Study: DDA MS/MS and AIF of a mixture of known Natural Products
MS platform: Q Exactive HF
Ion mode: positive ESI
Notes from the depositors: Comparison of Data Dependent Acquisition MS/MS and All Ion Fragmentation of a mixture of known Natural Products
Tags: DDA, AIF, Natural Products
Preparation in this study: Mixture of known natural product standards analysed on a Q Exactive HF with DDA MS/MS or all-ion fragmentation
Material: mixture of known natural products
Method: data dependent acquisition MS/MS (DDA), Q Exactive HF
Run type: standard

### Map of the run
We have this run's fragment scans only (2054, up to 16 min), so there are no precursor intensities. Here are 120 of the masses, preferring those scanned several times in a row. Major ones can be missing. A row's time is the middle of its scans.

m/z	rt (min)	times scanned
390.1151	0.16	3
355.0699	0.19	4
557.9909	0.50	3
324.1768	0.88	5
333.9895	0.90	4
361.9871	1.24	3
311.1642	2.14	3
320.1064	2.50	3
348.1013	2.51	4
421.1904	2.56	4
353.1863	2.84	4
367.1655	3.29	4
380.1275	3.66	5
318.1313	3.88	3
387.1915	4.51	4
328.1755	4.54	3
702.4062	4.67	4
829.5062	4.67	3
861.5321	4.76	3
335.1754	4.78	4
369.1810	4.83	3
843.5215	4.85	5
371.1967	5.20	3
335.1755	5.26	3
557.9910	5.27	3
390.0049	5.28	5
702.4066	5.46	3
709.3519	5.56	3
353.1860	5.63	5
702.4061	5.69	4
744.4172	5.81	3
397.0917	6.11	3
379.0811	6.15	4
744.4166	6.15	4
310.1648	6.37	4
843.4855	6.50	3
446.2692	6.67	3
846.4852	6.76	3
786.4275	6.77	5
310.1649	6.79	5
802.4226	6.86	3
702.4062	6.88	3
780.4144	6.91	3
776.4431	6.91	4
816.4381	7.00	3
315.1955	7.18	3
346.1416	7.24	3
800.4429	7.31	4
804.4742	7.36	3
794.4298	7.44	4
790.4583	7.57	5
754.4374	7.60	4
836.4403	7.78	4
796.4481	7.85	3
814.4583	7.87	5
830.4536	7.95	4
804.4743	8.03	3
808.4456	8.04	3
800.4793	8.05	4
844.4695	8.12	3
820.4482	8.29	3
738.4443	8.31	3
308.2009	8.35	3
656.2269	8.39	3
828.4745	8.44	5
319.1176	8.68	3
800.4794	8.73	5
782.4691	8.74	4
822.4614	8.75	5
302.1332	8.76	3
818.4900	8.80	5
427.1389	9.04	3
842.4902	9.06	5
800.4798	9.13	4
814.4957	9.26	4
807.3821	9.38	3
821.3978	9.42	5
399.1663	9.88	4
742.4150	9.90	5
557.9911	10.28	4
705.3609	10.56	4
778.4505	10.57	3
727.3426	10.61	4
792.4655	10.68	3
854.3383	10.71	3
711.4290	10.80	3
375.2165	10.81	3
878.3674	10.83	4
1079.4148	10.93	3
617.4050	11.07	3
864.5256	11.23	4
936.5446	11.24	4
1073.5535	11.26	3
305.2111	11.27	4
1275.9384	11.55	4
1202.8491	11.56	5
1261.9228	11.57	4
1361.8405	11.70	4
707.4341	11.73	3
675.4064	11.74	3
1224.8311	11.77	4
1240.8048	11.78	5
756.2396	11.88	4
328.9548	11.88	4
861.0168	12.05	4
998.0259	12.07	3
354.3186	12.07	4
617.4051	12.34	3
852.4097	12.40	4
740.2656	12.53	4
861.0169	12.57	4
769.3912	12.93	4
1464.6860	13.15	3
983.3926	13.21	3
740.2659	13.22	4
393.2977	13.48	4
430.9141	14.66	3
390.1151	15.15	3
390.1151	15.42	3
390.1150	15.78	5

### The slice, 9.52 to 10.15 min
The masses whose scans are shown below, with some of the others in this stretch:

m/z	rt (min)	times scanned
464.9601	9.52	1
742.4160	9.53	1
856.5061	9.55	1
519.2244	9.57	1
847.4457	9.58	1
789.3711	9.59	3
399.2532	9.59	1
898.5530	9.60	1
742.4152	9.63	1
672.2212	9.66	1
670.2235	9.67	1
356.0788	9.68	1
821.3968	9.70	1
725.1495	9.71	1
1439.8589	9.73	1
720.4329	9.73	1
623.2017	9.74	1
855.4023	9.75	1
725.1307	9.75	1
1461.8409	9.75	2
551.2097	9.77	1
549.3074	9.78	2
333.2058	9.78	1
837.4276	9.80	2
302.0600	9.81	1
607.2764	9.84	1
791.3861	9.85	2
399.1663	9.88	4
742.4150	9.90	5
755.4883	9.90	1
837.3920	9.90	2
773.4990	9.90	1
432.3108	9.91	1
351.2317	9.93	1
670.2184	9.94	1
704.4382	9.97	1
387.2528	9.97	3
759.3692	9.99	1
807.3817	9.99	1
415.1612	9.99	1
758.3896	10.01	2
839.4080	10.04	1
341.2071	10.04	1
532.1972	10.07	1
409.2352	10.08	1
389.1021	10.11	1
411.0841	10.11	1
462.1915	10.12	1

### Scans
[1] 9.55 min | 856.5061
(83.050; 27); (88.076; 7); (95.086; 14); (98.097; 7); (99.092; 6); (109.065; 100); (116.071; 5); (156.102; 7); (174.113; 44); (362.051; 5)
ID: Tentatively CCCC(=O)OC1CC(=O)OC(C)CC=CC=CC(O)C(C)CC(CC=O)C(OC2OC(C)C(OC3CC(C)(O)C(OC(=O)CC(C)C)C(C)O3)C(N(C)C)C2O)C1OC or a related isomer (C44H73NO15, [M+H]+). Estimated probability 0.53. Likely class: Carboxylic acids and derivatives.
Assigned peaks: m/z 83.050 C5H7O+ | m/z 88.076 C4H10NO+ | m/z 95.086 C7H11+ | m/z 98.097 C6H12N+ | m/z 109.065 C7H9O+ | m/z 116.071 C5H10NO2+ | m/z 156.102 C8H14NO2+ | m/z 174.113 C8H16NO3+ | m/z 362.051 C16H12NO9+

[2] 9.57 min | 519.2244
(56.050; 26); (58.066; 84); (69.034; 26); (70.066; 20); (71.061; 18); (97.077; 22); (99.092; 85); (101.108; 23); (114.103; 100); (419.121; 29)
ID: Tentatively Lurtotecan, CCC1(O)C(=O)OCc2c1cc1n(c2=O)Cc2c-1nc1cc3c(cc1c2CN1CCN(C)CC1)OCCO3 or a related isomer (C28H30N4O6, [M+H]+). Estimated probability 0.59.
Assigned peaks: m/z 56.050 C3H6N+ | m/z 58.066 C3H8N+ | m/z 69.034 C4H5O+ | m/z 70.066 C4H8N+ | m/z 71.061 C3H7N2+ | m/z 97.077 C5H9N2+ | m/z 99.092 C5H11N2+ | m/z 101.108 C5H13N2+ | m/z 114.103 C5H12N3+

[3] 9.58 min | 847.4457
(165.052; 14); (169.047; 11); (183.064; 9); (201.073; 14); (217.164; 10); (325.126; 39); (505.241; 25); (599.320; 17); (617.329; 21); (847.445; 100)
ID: Tentatively CCC1C=C(C)C(O)CC=CC=C(COC2OC(C)C(O)C(O)C2OC)C(=O)OC(C(C)O)CC=C(C)C=C(C)C1OC1OC(C)(C)C(OC(=O)C(C)C)C(O)C1O or a related isomer (C43H68O15, [M+Na]+). Estimated probability 0.54. Likely class: Organooxygen compounds.
Assigned peaks: m/z 165.052 C7H10NaO3+ | m/z 169.047 C6H10NaO4+ | m/z 183.064 C7H12NaO4+ | m/z 201.073 C7H14NaO5+ | m/z 325.126 C14H22NaO7+ | m/z 505.241 C25H38NaO9+ | m/z 599.320 C32H48NaO9+ | m/z 617.329 C32H50NaO10+ | m/z 847.445 precursor

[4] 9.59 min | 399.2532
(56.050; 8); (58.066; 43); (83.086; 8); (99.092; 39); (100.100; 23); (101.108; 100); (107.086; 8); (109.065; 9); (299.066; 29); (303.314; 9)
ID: Small ions: 109.065 C7H9O+, 107.086 C8H11+, 101.108 C5H13N2+, 99.092 C5H11N2+, 83.086 C6H11+.

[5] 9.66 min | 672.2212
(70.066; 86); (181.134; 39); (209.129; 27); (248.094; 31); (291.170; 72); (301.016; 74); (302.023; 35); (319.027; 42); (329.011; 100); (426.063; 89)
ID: Tentative composition C32H41BrN5O6+. The selected precursor is its M+2 isotope peak. Estimated probability 0.65.

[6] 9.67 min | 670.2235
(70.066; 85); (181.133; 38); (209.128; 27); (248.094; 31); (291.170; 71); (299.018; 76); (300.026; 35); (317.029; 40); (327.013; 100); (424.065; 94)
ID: Tentatively CC(C)CC1C(=O)N2CCCC2C2(O)OC(NC(=O)C3(O)C=C4c5cccc6[nH]c(Br)c(c56)CC4N(C)C3)(C(C)C)C(=O)N12 or a related isomer (C32H40BrN5O6, [M+H]+). Estimated probability 0.52.
Candidates for C32H40BrN5O6 [M+H]+, with the chance of each: CC(C)CC1C(=O)N2CCCC2C2(O)OC(NC(=O)C3(O)C=C4c5cccc6[nH]c(Br)c(c56)CC4N(C)C3)(C(C)C)C(=O)N12 (26%) | CCC(C)C1C(=O)N2CCCC2C2(O)OC(NC(=O)C3(O)C=C4c5cccc6[nH]c(Br)c(c56)CC4N(C)C3)(C(C)C)C(=O)N12 (in silico) (6%) | other (68%)
Assigned peaks: m/z 70.066 C4H8N+ | m/z 181.133 C10H17N2O+ | m/z 209.128 C11H17N2O2+ | m/z 291.170 C16H23N2O3+ | m/z 299.018 C15H12BrN2+ | m/z 317.029 C15H14BrN2O+ | m/z 327.013 C16H12BrN2O+ | m/z 424.065 C21H19BrN3O2+

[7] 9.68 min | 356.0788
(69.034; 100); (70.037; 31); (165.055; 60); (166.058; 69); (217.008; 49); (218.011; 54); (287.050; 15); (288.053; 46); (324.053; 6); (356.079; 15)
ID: Reads as metal adduct ion. Estimated probability 0.51.

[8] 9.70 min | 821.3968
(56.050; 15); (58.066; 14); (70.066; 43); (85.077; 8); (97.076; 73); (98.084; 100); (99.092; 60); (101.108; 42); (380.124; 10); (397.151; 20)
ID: [M+H]+ of C43H56N4O12; best candidate, uncertain: COC1C=COC2(C)Oc3c(C)c(O)c4c(c3C2=O)C(=O)C(C=NN2CCN(C)CC2)=C(NC(=O)C(C)=CC=CC(C)C(O)C(C)C(O)C(C)C(OC(C)=O)C1C)C4=O. Estimated probability 0.65. Likely class: Naphthofurans.
Candidates for C43H56N4O12 [M+H]+, with the chance of each: COC1C=COC2(C)Oc3c(C)c(O)c4c(c3C2=O)C(=O)C(C=NN2CCN(C)CC2)=C(NC(=O)C(C)=CC=CC(C)C(O)C(C)C(O)C(C)C(OC(C)=O)C1C)C4=O (65%) | other (35%)
Assigned peaks: m/z 56.050 C3H6N+ | m/z 58.066 C3H8N+ | m/z 70.066 C4H8N+ | m/z 85.077 C4H9N2+ | m/z 97.076 C5H9N2+ | m/z 99.092 C5H11N2+ | m/z 101.108 C5H13N2+ | m/z 380.124 C20H18N3O5+

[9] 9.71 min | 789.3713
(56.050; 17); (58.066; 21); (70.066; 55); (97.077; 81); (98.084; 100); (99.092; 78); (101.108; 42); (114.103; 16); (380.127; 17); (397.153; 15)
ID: C42H53N4O11+; most likely C42H52N4O11 as [M+H]+. No structure assigned. Estimated probability 0.71.
Candidates for C42H52N4O11 [M+H]+, with the chance of each: CC(=O)OC1C(C)CC=COC2(C)Oc3c(C)c(O)c4c(c3C2=O)C(=O)C(C=NN2CCN(C)CC2)=C(NC(=O)C(C)=CC=CC(C)C(O)C(C)C(=O)C1C)C4=O (in silico) (11%) | other (89%)
Assigned peaks: m/z 56.050 C3H6N+ | m/z 58.066 C3H8N+ | m/z 70.066 C4H8N+ | m/z 97.077 C5H9N2+ | m/z 99.092 C5H11N2+ | m/z 101.108 C5H13N2+ | m/z 114.103 C5H12N3+ | m/z 397.153 C22H23NO6+•

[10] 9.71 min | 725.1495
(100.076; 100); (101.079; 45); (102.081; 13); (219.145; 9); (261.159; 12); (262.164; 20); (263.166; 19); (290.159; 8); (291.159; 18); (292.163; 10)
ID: Small ions: 100.076 C5H10NO+.

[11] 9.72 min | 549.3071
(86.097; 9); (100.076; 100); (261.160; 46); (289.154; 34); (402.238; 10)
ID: Tentative composition C31H41N4O5+. Estimated probability 0.76.
Candidates for C31H42N4O6 [M+H-H2O]+, with the chance of each: CC(C)CC(NC(=O)C(CCc1ccccc1)NC(=O)CN1CCOCC1)C(=O)NC(Cc1ccccc1)C(=O)O (21%) | other (79%)
Assigned peaks: m/z 86.097 C5H12N+ | m/z 100.076 C5H10NO+ | m/z 261.160 C15H21N2O2+ | m/z 289.154 C16H21N2O3+ | m/z 402.238 C22H32N3O4+

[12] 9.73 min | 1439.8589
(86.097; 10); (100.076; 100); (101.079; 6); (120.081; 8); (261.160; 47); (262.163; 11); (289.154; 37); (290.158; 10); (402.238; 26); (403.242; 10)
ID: Ion formula C80H115N10O14+; adduct and structure open. Estimated probability 1.00. Likely class: Polypeptides.
Assigned peaks: m/z 86.097 C5H12N+ | m/z 100.076 C5H10NO+ | m/z 120.081 C8H10N+ | m/z 261.160 C15H21N2O2+ | m/z 289.154 C16H21N2O3+ | m/z 402.238 C22H32N3O4+

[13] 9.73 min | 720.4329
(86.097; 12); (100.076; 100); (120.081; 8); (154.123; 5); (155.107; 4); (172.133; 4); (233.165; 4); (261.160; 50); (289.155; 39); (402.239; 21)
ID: Tentatively Carfilzomib, CC(C)CC(NC(=O)C(CCc1ccccc1)NC(=O)CN1CCOCC1)C(=O)NC(Cc1ccccc1)C(=O)NC(CC(C)C)C(=O)C1(C)CO1 or a related isomer (C40H57N5O7, [M+H]+). Estimated probability 0.63. Likely class: Polypeptides.
Assigned peaks: m/z 86.097 C5H12N+ | m/z 100.076 C5H10NO+ | m/z 120.081 C8H10N+ | m/z 154.123 C9H16NO+ | m/z 233.165 C14H21N2O+ | m/z 261.160 C15H21N2O2+ | m/z 289.155 C16H21N2O3+ | m/z 402.239 C22H32N3O4+

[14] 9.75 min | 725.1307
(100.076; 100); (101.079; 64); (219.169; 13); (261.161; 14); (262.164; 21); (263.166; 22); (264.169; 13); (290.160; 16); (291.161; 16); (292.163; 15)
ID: Small ions: 100.076 C5H10NO+.

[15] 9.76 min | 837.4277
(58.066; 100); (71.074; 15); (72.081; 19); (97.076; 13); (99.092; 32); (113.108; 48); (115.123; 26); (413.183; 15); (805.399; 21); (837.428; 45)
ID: C44H61N4O12+; most likely C44H60N4O12 as [M+H]+. No structure assigned. Estimated probability 0.88.
Candidates for C44H60N4O12 [M+H]+, with the chance of each: Rifametane, CCN(CC)C(C)=NN=Cc1c2c(O)c3c(O)c(C)c4c(c3c1O)C(=O)C(C)(OC=CC(OC)C(C)C(OC(C)=O)C(C)C(O)C(C)C(O)C(C)C=CC=C(C)C(=O)N2)O4 (24%) | CCN1CCN(N=Cc2c3c(O)c4c(O)c(C)c5c(c4c2O)C(=O)C(C)(OC=CC(OC)C(C)C(OC(C)=O)C(C)C(O)C(C)C(O)C(C)C=CC=C(C)C(=O)N3)O5)CC1 (23%) | COC1C=COC2(C)Oc3c(C)c(O)c4c(O)c(c(C=NN5CCCN(C)CC5)c(O)c4c3C2=O)NC(=O)C(C)=CC=CC(C)C(O)C(C)C(O)C(C)C(OC(C)=O)C1C (7%) | other (46%)
Assigned peaks: m/z 58.066 C3H8N+ | m/z 72.081 C4H10N+ | m/z 97.076 C5H9N2+ | m/z 99.092 C5H11N2+ | m/z 113.108 C6H13N2+ | m/z 115.123 C6H15N2+ | m/z 413.183 C21H25N4O5+ | m/z 837.428 precursor

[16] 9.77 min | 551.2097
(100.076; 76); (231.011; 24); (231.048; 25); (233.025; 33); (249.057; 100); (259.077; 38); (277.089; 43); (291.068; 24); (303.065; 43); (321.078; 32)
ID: Small ions: 100.076 C5H10NO+.

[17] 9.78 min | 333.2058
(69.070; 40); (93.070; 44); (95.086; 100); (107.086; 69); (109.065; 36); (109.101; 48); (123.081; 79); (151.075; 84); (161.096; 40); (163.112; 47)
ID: C20H29O4+; most likely C20H28O4 as [M+H]+. No structure assigned. Estimated probability 0.86.
Assigned peaks: m/z 69.070 C5H9+ | m/z 93.070 C7H9+ | m/z 95.086 C7H11+ | m/z 107.086 C8H11+ | m/z 109.065 C7H9O+ | m/z 109.101 C8H13+ | m/z 123.081 C8H11O+ | m/z 151.075 C9H11O2+ | m/z 161.096 C11H13O+ | m/z 163.112 C11H15O+

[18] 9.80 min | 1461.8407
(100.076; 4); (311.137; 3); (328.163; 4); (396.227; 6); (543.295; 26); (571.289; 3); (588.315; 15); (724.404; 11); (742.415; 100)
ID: Tentative composition C80H114N10NaO14+. Some main peaks are unassigned, so the spectrum may be mixed.

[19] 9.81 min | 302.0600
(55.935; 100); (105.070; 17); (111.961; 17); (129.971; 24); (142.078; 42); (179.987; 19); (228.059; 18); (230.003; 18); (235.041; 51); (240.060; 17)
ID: Probably not a sample metabolite as such: iron adduct ion, FeC15H18O3+. Estimated probability 0.80.

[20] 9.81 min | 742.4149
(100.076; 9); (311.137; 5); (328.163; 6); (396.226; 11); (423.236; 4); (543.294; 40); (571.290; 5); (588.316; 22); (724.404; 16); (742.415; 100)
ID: Tentatively Carfilzomib, CC(C)CC(NC(=O)C(CCc1ccccc1)NC(=O)CN1CCOCC1)C(=O)NC(Cc1ccccc1)C(=O)NC(CC(C)C)C(=O)C1(C)CO1 or a related isomer (C40H57N5O7, [M+Na]+). Estimated probability 0.69. Likely class: Polypeptides.
Assigned peaks: m/z 100.076 C5H10NO+ | m/z 311.137 C16H20N2NaO3+ | m/z 328.163 C16H23N3NaO3+ | m/z 423.236 C21H36NaO7+ | m/z 543.294 C30H40N4NaO4+ | m/z 571.290 C31H40N4NaO5+ | m/z 588.316 C31H43N5NaO5+ | m/z 724.404 C40H55N5NaO6+ loss of H2O | m/z 742.415 precursor

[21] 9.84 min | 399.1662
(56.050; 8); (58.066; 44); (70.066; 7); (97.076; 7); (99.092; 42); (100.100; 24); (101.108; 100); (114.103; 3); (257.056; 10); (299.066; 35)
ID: Small ions: 101.108 C5H13N2+, 99.092 C5H11N2+, 97.076 C5H9N2+.

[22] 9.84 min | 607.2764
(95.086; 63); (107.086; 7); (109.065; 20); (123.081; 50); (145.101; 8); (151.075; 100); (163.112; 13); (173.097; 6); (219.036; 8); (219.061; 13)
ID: Candidate ion formulas, none certain: C32H39N4O8+ 0.12. Small ions: 163.112 C11H15O+, 151.075 C9H11O2+, 145.101 C11H13+, 123.081 C8H11O+, 109.065 C7H9O+, 107.086 C8H11+, 95.086 C7H11+.

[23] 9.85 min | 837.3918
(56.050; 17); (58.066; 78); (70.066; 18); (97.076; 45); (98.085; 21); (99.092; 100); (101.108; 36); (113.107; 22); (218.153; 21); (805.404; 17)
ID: C43H57N4O13+; most likely C43H56N4O13 as [M+H]+. No structure assigned. Estimated probability 0.85.
Assigned peaks: m/z 56.050 C3H6N+ | m/z 58.066 C3H8N+ | m/z 70.066 C4H8N+ | m/z 97.076 C5H9N2+ | m/z 99.092 C5H11N2+ | m/z 101.108 C5H13N2+ | m/z 113.107 C6H13N2+ | m/z 218.153 C12H18N4+•

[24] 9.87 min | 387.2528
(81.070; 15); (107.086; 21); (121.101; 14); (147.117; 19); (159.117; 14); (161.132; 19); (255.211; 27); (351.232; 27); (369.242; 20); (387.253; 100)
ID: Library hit: Bufalin; C24H34O4; [M+H]+; CC12CCC(O)CC1CCC1C2CCC2(C)C(c3ccc(=O)oc3)CCC12O.
Assigned peaks: m/z 81.070 C6H9+ | m/z 107.086 C8H11+ | m/z 121.101 C9H13+ | m/z 147.117 C11H15+ | m/z 159.117 C12H15+ | m/z 161.132 C12H17+ | m/z 255.211 C19H27+ | m/z 351.232 C24H31O2+ loss of 2 H2O | m/z 369.242 C24H33O3+ loss of H2O | m/z 387.253 precursor

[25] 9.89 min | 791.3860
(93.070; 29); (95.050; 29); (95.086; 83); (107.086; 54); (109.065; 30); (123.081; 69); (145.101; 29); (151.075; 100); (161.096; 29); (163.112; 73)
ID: Tentatively COC1C=COC2(C)Oc3c(C)c(O)c4c(O)c(c5c(c4c3C2=O)=NC2(CCNCC2)N=5)NC(=O)C(C)=CC=CC(C)C(O)C(C)C(O)C(C)C(OC(C)=O)C1C or a related isomer (C42H54N4O11, [M+H]+). Estimated probability 0.52.
Assigned peaks: m/z 93.070 C7H9+ | m/z 95.050 C6H7O+ | m/z 95.086 C7H11+ | m/z 107.086 C8H11+ | m/z 109.065 C7H9O+ | m/z 123.081 C8H11O+ | m/z 145.101 C11H13+ | m/z 151.075 C9H11O2+ | m/z 161.096 C11H13O+ | m/z 163.112 C11H15O+

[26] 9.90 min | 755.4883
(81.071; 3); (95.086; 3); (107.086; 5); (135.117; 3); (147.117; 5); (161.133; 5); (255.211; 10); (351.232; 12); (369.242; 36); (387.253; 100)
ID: Ion formula C48H67O7+; adduct and structure open. This ion alone may not settle the call. Estimated probability 0.92.
Assigned peaks: m/z 107.086 C8H11+ | m/z 147.117 C11H15+ | m/z 161.133 C12H17+ | m/z 255.211 C19H27+ | m/z 351.232 C24H31O2+ | m/z 369.242 C24H33O3+ | m/z 387.253 C24H35O4+

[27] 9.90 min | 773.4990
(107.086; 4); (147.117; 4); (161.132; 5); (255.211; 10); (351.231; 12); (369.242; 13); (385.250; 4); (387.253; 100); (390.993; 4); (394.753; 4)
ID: Appears at about the same time as scan 24, and together they fit one molecule, C24H34O4, as [M+H]+ there and [2M+H]+ here. So this ion is probably C48H69O8+.
Assigned peaks: m/z 107.086 C8H11+ | m/z 147.117 C11H15+ | m/z 161.132 C12H17+ | m/z 255.211 C19H27+ | m/z 369.242 C24H33O3+ | m/z 387.253 C24H35O4+

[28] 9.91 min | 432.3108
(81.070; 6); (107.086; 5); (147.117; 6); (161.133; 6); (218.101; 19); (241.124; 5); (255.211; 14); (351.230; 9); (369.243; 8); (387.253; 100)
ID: Ion formula C26H42NO4+; adduct and structure open. Estimated probability 0.93.
Assigned peaks: m/z 81.070 C6H9+ | m/z 107.086 C8H11+ | m/z 147.117 C11H15+ | m/z 161.133 C12H17+ | m/z 255.211 C19H27+ | m/z 369.243 C24H33O3+ | m/z 387.253 C24H35O4+ loss of C2H7N

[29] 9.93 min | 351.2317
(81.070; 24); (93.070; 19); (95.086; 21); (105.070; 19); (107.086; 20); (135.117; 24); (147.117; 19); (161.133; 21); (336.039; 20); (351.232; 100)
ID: Appears at about the same time as scan 24, and together they fit one molecule, C24H34O4, as [M+H]+ there and [M+H-2H2O]+ here. So this ion is probably C24H31O2+.
Assigned peaks: m/z 81.070 C6H9+ | m/z 93.070 C7H9+ | m/z 95.086 C7H11+ | m/z 105.070 C8H9+ | m/z 107.086 C8H11+ | m/z 135.117 C10H15+ | m/z 147.117 C11H15+ | m/z 161.133 C12H17+ | m/z 351.232 precursor

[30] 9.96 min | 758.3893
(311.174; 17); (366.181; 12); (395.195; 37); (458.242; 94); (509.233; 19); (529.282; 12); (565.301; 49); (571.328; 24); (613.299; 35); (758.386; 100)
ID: [M+K]+ of C40H57N5O7; probably Carfilzomib, CC(C)CC(NC(=O)C(CCc1ccccc1)NC(=O)CN1CCOCC1)C(=O)NC(Cc1ccccc1)C(=O)NC(CC(C)C)C(=O)C1(C)CO1 or a near isomer. This ion alone may not settle the call. Estimated probability 0.70.
Assigned peaks: m/z 311.174 C14H28KN2O3+ | m/z 395.195 C18H32KN2O5+ | m/z 458.242 C23H37KN3O4+ | m/z 509.233 C29H34KN4O2+ | m/z 529.282 C31H37N4O4+ | m/z 613.299 C30H46KN4O7+ | m/z 758.386 precursor

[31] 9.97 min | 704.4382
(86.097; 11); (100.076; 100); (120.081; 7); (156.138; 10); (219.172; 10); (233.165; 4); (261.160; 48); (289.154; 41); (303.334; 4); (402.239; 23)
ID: C40H58N5O6+; most likely C40H57N5O6 as [M+H]+. No structure assigned. Estimated probability 0.95.
Candidates, with the chance of each: C=C(C)C(=O)C(CC(C)C)NC(=O)C(Cc1ccccc1)NC(=O)C(CC(C)C)NC(=O)C(CCc1ccccc1)NC(=O)CN1CCOCC1 as [M+H]+ (46%) | CC(C)CC(NC(=O)C(CCc1ccccc1)NC(=O)CN1CCOCC1)C(=O)NC(Cc1ccccc1)C(=O)NC(CC(C)C)C(=O)C(C)(C)O as [M+H-H2O]+ (14%) | other (40%)
Assigned peaks: m/z 86.097 C5H12N+ | m/z 100.076 C5H10NO+ | m/z 120.081 C8H10N+ | m/z 156.138 C9H18NO+ | m/z 219.172 C10H23N2O3+ | m/z 261.160 C15H21N2O2+ | m/z 289.154 C16H21N2O3+ | m/z 402.239 C22H32N3O4+

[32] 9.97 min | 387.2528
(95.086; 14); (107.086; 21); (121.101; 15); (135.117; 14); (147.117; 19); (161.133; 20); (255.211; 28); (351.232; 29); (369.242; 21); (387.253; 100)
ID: Putatively Bufalin (C24H34O4, [M+H]+): CC12CCC(O)CC1CCC1C2CCC2(C)C(c3ccc(=O)oc3)CCC12O Stereochemistry is not determined. Belongs to Lipids and lipid-like molecules > Steroids and steroid derivatives.
Assigned peaks: m/z 95.086 C7H11+ | m/z 107.086 C8H11+ | m/z 121.101 C9H13+ | m/z 135.117 C10H15+ | m/z 147.117 C11H15+ | m/z 161.133 C12H17+ | m/z 255.211 C19H27+ | m/z 351.232 C24H31O2+ loss of 2 H2O | m/z 369.242 C24H33O3+ loss of H2O | m/z 387.253 precursor

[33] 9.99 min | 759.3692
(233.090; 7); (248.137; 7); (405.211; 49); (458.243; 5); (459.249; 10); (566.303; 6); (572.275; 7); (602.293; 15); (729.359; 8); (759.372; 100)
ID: Tentative composition C38H52N6NaO9+. Estimated probability 0.59. Likely class: Peptidomimetics.
Assigned peaks: m/z 233.090 C10H14N2NaO3+ | m/z 248.137 C11H19N3NaO2+ | m/z 566.303 C35H40N3O4+ | m/z 602.293 C28H43N4NaO9+• | m/z 729.359 C37H50N6NaO8+ loss of CH2O | m/z 759.372 precursor

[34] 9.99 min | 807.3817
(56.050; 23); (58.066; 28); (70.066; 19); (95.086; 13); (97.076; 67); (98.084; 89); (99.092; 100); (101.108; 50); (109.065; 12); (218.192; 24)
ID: Tentatively COC1C=COC2(C)Oc3c4c(O)c5c(O)c(c(C=NN6CCN(C)CC6)c(O)c5c3C2=O)NC(=O)C(C)=CC=CC(C)C(O)C(C)C(O)C(C)C(OC(C)=O)C41C or a related isomer (C42H54N4O12, [M+H]+). Estimated probability 0.51. Likely class: Naphthofurans.
Candidates for C42H54N4O12 [M+H]+, with the chance of each: CC(=O)OC1C(C)C(O)C=COC2(C)Oc3c(C)c(O)c4c(c3C2=O)C(=O)C(C=NN2CCN(C)CC2)=C(NC(=O)C(C)=CC=CC(C)C(O)C(C)C(O)C1C)C4=O (in silico) (4%) | COC1C=COC2(C)Oc3c4c(O)c5c(O)c(c(C=NN6CCN(C)CC6)c(O)c5c3C2=O)NC(=O)C(C)=CC=CC(C)C(O)C(C)C(O)C(C)C(OC(C)=O)C41C (4%) | COC1C=COC2(C)Oc3c(C)c(O)c4c(c3C2=O)C(=O)c2c(NN3CCN(C)CC3)c(c(=O)[nH]c2=C4O)=CC=CC(C)C(O)C(C)C(O)C(C)C(OC(C)=O)C1C (3%) | other (89%)
Assigned peaks: m/z 56.050 C3H6N+ | m/z 58.066 C3H8N+ | m/z 70.066 C4H8N+ | m/z 95.086 C7H11+ | m/z 97.076 C5H9N2+ | m/z 99.092 C5H11N2+ | m/z 101.108 C5H13N2+ | m/z 109.065 C7H9O+

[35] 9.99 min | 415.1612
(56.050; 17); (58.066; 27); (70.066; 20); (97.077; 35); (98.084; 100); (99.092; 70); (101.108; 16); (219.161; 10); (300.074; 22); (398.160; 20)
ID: Candidate ion formulas, none certain: C20H23N4O6+ 0.55. Top candidate: [M+H]+ of C20H22N4O6. Assuming C20H23N4O6+: assigned product ions: 219.161 C12H19N4+, 101.108 C5H13N2+, 99.092 C5H11N2+, 97.077 C5H9N2+, 70.066 C4H8N+, 58.066 C3H8N+, 56.050 C3H6N+.

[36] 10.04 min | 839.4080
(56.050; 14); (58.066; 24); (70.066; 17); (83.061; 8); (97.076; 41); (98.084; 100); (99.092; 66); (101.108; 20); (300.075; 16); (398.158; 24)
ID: Tentatively COC1C=COC2(C)Oc3c(C)c(O)c4c(O)c(c(C=NN5CCN(C)CC5)c(O)c4c3C2=O)NC(=O)C(CO)=CC=CC(C)C(O)C(C)C(O)C(C)C(OC(C)=O)C1C or a related isomer (C43H58N4O13, [M+H]+). Estimated probability 0.52. Likely class: Naphthofurans.
Assigned peaks: m/z 56.050 C3H6N+ | m/z 58.066 C3H8N+ | m/z 70.066 C4H8N+ | m/z 83.061 C4H7N2+ | m/z 97.076 C5H9N2+ | m/z 99.092 C5H11N2+ | m/z 101.108 C5H13N2+ | m/z 300.075 C15H12N2O5+•

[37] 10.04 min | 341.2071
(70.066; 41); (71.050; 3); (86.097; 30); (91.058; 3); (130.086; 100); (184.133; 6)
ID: C17H29N2O5+; most likely C17H28N2O5 as [M+H]+. No structure assigned. Estimated probability 0.98.
Assigned peaks: m/z 70.066 C4H8N+ | m/z 86.097 C5H12N+ | m/z 130.086 C6H12NO2+ | m/z 184.133 C10H18NO2+

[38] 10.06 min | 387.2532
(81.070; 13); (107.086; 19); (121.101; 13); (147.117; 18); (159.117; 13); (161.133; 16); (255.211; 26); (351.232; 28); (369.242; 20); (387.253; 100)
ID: Putatively Bufalin (C24H34O4, [M+H]+): C1(O)CCC2(C)C(CCC3C2CCC2(C)C(c4ccc(=O)oc4)CCC32O)C1. Compound class: Steroids and steroid derivatives.
Assigned peaks: m/z 81.070 C6H9+ | m/z 107.086 C8H11+ | m/z 121.101 C9H13+ | m/z 147.117 C11H15+ | m/z 159.117 C12H15+ | m/z 161.133 C12H17+ | m/z 255.211 C19H27+ | m/z 351.232 C24H31O2+ loss of 2 H2O | m/z 369.242 C24H33O3+ loss of H2O | m/z 387.253 precursor

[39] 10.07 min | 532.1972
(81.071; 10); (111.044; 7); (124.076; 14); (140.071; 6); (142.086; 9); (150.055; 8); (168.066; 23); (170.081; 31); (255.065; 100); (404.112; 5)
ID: Candidate ion formulas, none certain: C30H30NO8+ 0.73. Top candidate: [M+H]+ of C30H29NO8. Assuming C30H30NO8+: fragment formulas: 404.112 C23H18NO6+, 255.065 C15H11O4+, 170.081 C8H12NO3+, 168.066 C8H10NO3+, 150.055 C8H8NO2+, 142.086 C7H12NO2+, 140.071 C7H10NO2+, 124.076 C7H10NO+, 111.044 C6H7O2+, 81.071 C6H9+.

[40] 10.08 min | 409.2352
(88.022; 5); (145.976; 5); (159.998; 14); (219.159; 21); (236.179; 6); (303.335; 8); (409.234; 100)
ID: Ion formula C24H34NaO4+; adduct and structure open. This ion alone may not settle the call.

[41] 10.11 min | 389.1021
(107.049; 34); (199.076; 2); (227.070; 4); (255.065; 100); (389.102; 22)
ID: C23H17O6+; most likely C23H16O6 as [M+H]+. No structure assigned. Estimated probability 0.99. Likely class: Isoflavonoids.
Assigned peaks: m/z 107.049 C7H7O+ | m/z 255.065 C15H11O4+ | m/z 389.102 precursor

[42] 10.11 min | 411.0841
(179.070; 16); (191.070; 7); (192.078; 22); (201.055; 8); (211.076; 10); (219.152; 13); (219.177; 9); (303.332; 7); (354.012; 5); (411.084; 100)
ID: Appears at about the same time as scan 41, and together they fit one molecule, C23H16O6, as [M+H]+ there and [M+Na]+ here. So this ion is probably C23H16NaO6+.

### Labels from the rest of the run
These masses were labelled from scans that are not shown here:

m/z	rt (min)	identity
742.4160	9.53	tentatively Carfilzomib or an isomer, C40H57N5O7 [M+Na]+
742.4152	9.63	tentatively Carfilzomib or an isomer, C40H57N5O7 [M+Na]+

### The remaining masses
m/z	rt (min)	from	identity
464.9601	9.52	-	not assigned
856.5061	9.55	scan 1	tentatively CCCC(=O)OC1CC(=O)OC(C)CC=CC=CC(O)C(C)CC(CC=O)C(OC2OC(C)C(OC3CC(C)(O)C(OC(=O)CC(C)C)C(C)O3)C(N(C)C)C2O)C1OC or an isomer, C44H73NO15 [M+H]+
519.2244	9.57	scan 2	tentatively Lurtotecan or an isomer, C28H30N4O6 [M+H]+
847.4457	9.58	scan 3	tentatively CCC1C=C(C)C(O)CC=CC=C(COC2OC(C)C(O)C(O)C2OC)C(=O)OC(C(C)O)CC=C(C)C=C(C)C1OC1OC(C)(C)C(OC(=O)C(C)C)C(O)C1O or an isomer, C43H68O15 [M+Na]+
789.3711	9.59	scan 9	probably C42H52N4O11 [M+H]+
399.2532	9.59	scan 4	not assigned
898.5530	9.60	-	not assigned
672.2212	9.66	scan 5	perhaps an isotope peak of C32H41BrN5O6+
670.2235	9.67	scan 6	tentatively CC(C)CC1C(=O)N2CCCC2C2(O)OC(NC(=O)C3(O)C=C4c5cccc6[nH]c(Br)c(c56)CC4N(C)C3)(C(C)C)C(=O)N12 or an isomer, C32H40BrN5O6 [M+H]+
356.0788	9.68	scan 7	probably a metal adduct ion
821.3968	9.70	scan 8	tentatively COC1C=COC2(C)Oc3c(C)c(O)c4c(c3C2=O)C(=O)C(C=NN2CCN(C)CC2)=C(NC(=O)C(C)=CC=CC(C)C(O)C(C)C(O)C(C)C(OC(C)=O)C1C)C4=O, C43H56N4O12 [M+H]+
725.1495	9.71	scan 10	not assigned
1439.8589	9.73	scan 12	C80H115N10O14+
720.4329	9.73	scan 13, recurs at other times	tentatively Carfilzomib or an isomer, C40H57N5O7 [M+H]+ (perhaps background, or a peak's tail)
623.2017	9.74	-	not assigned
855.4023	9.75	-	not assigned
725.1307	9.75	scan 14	not assigned
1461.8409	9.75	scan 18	tentatively C80H114N10NaO14+ (the spectrum may be mixed)
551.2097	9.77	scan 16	not assigned
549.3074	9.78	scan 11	tentatively C31H41N4O5+
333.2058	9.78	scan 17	probably C20H28O4 [M+H]+
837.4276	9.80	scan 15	probably C44H60N4O12 [M+H]+
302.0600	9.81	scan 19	probably an iron adduct ion
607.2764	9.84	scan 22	not assigned
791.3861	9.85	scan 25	tentatively COC1C=COC2(C)Oc3c(C)c(O)c4c(O)c(c5c(c4c3C2=O)=NC2(CCNCC2)N=5)NC(=O)C(C)=CC=CC(C)C(O)C(C)C(O)C(C)C(OC(C)=O)C1C or an isomer, C42H54N4O11 [M+H]+
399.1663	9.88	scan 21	not assigned
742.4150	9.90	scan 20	tentatively Carfilzomib or an isomer, C40H57N5O7 [M+Na]+
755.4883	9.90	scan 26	probably C48H67O7+
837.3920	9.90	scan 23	probably C43H56N4O13 [M+H]+
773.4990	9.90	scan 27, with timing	probably [2M+H]+ of the molecule that gives 387.2528 (putatively Bufalin)
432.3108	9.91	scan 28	C26H42NO4+
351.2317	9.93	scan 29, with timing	probably [M+H-2H2O]+ of the molecule that gives 387.2528 (putatively Bufalin)
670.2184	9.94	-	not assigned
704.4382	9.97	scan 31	probably C40H57N5O6 [M+H]+
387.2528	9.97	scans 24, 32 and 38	putatively Bufalin, C24H34O4 [M+H]+
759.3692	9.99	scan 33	tentatively C38H52N6NaO9+
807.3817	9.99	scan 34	tentatively COC1C=COC2(C)Oc3c4c(O)c5c(O)c(c(C=NN6CCN(C)CC6)c(O)c5c3C2=O)NC(=O)C(C)=CC=CC(C)C(O)C(C)C(O)C(C)C(OC(C)=O)C41C or an isomer, C42H54N4O12 [M+H]+
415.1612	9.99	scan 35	not assigned
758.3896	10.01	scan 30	likely Carfilzomib or an isomer, C40H57N5O7 [M+K]+
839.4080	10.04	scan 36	tentatively COC1C=COC2(C)Oc3c(C)c(O)c4c(O)c(c(C=NN5CCN(C)CC5)c(O)c4c3C2=O)NC(=O)C(CO)=CC=CC(C)C(O)C(C)C(O)C(C)C(OC(C)=O)C1C or an isomer, C43H58N4O13 [M+H]+
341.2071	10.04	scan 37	probably C17H28N2O5 [M+H]+
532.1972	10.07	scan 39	not assigned
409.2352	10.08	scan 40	probably C24H34NaO4+
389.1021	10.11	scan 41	probably C23H16O6 [M+H]+
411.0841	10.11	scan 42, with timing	probably [M+Na]+ of the molecule that gives 389.1021 (C23H16O6)
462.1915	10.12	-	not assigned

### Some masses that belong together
- At 9.97 min, 3 masses probably come from one molecule, putatively Bufalin (C24H34O4): 387.2528 [M+H]+, 351.2317 [M+H-2H2O]+ and 773.4990 [2M+H]+.
- At 10.11 min, 2 masses probably come from one molecule, C23H16O6: 389.1021 [M+H]+ and 411.0841 [M+Na]+.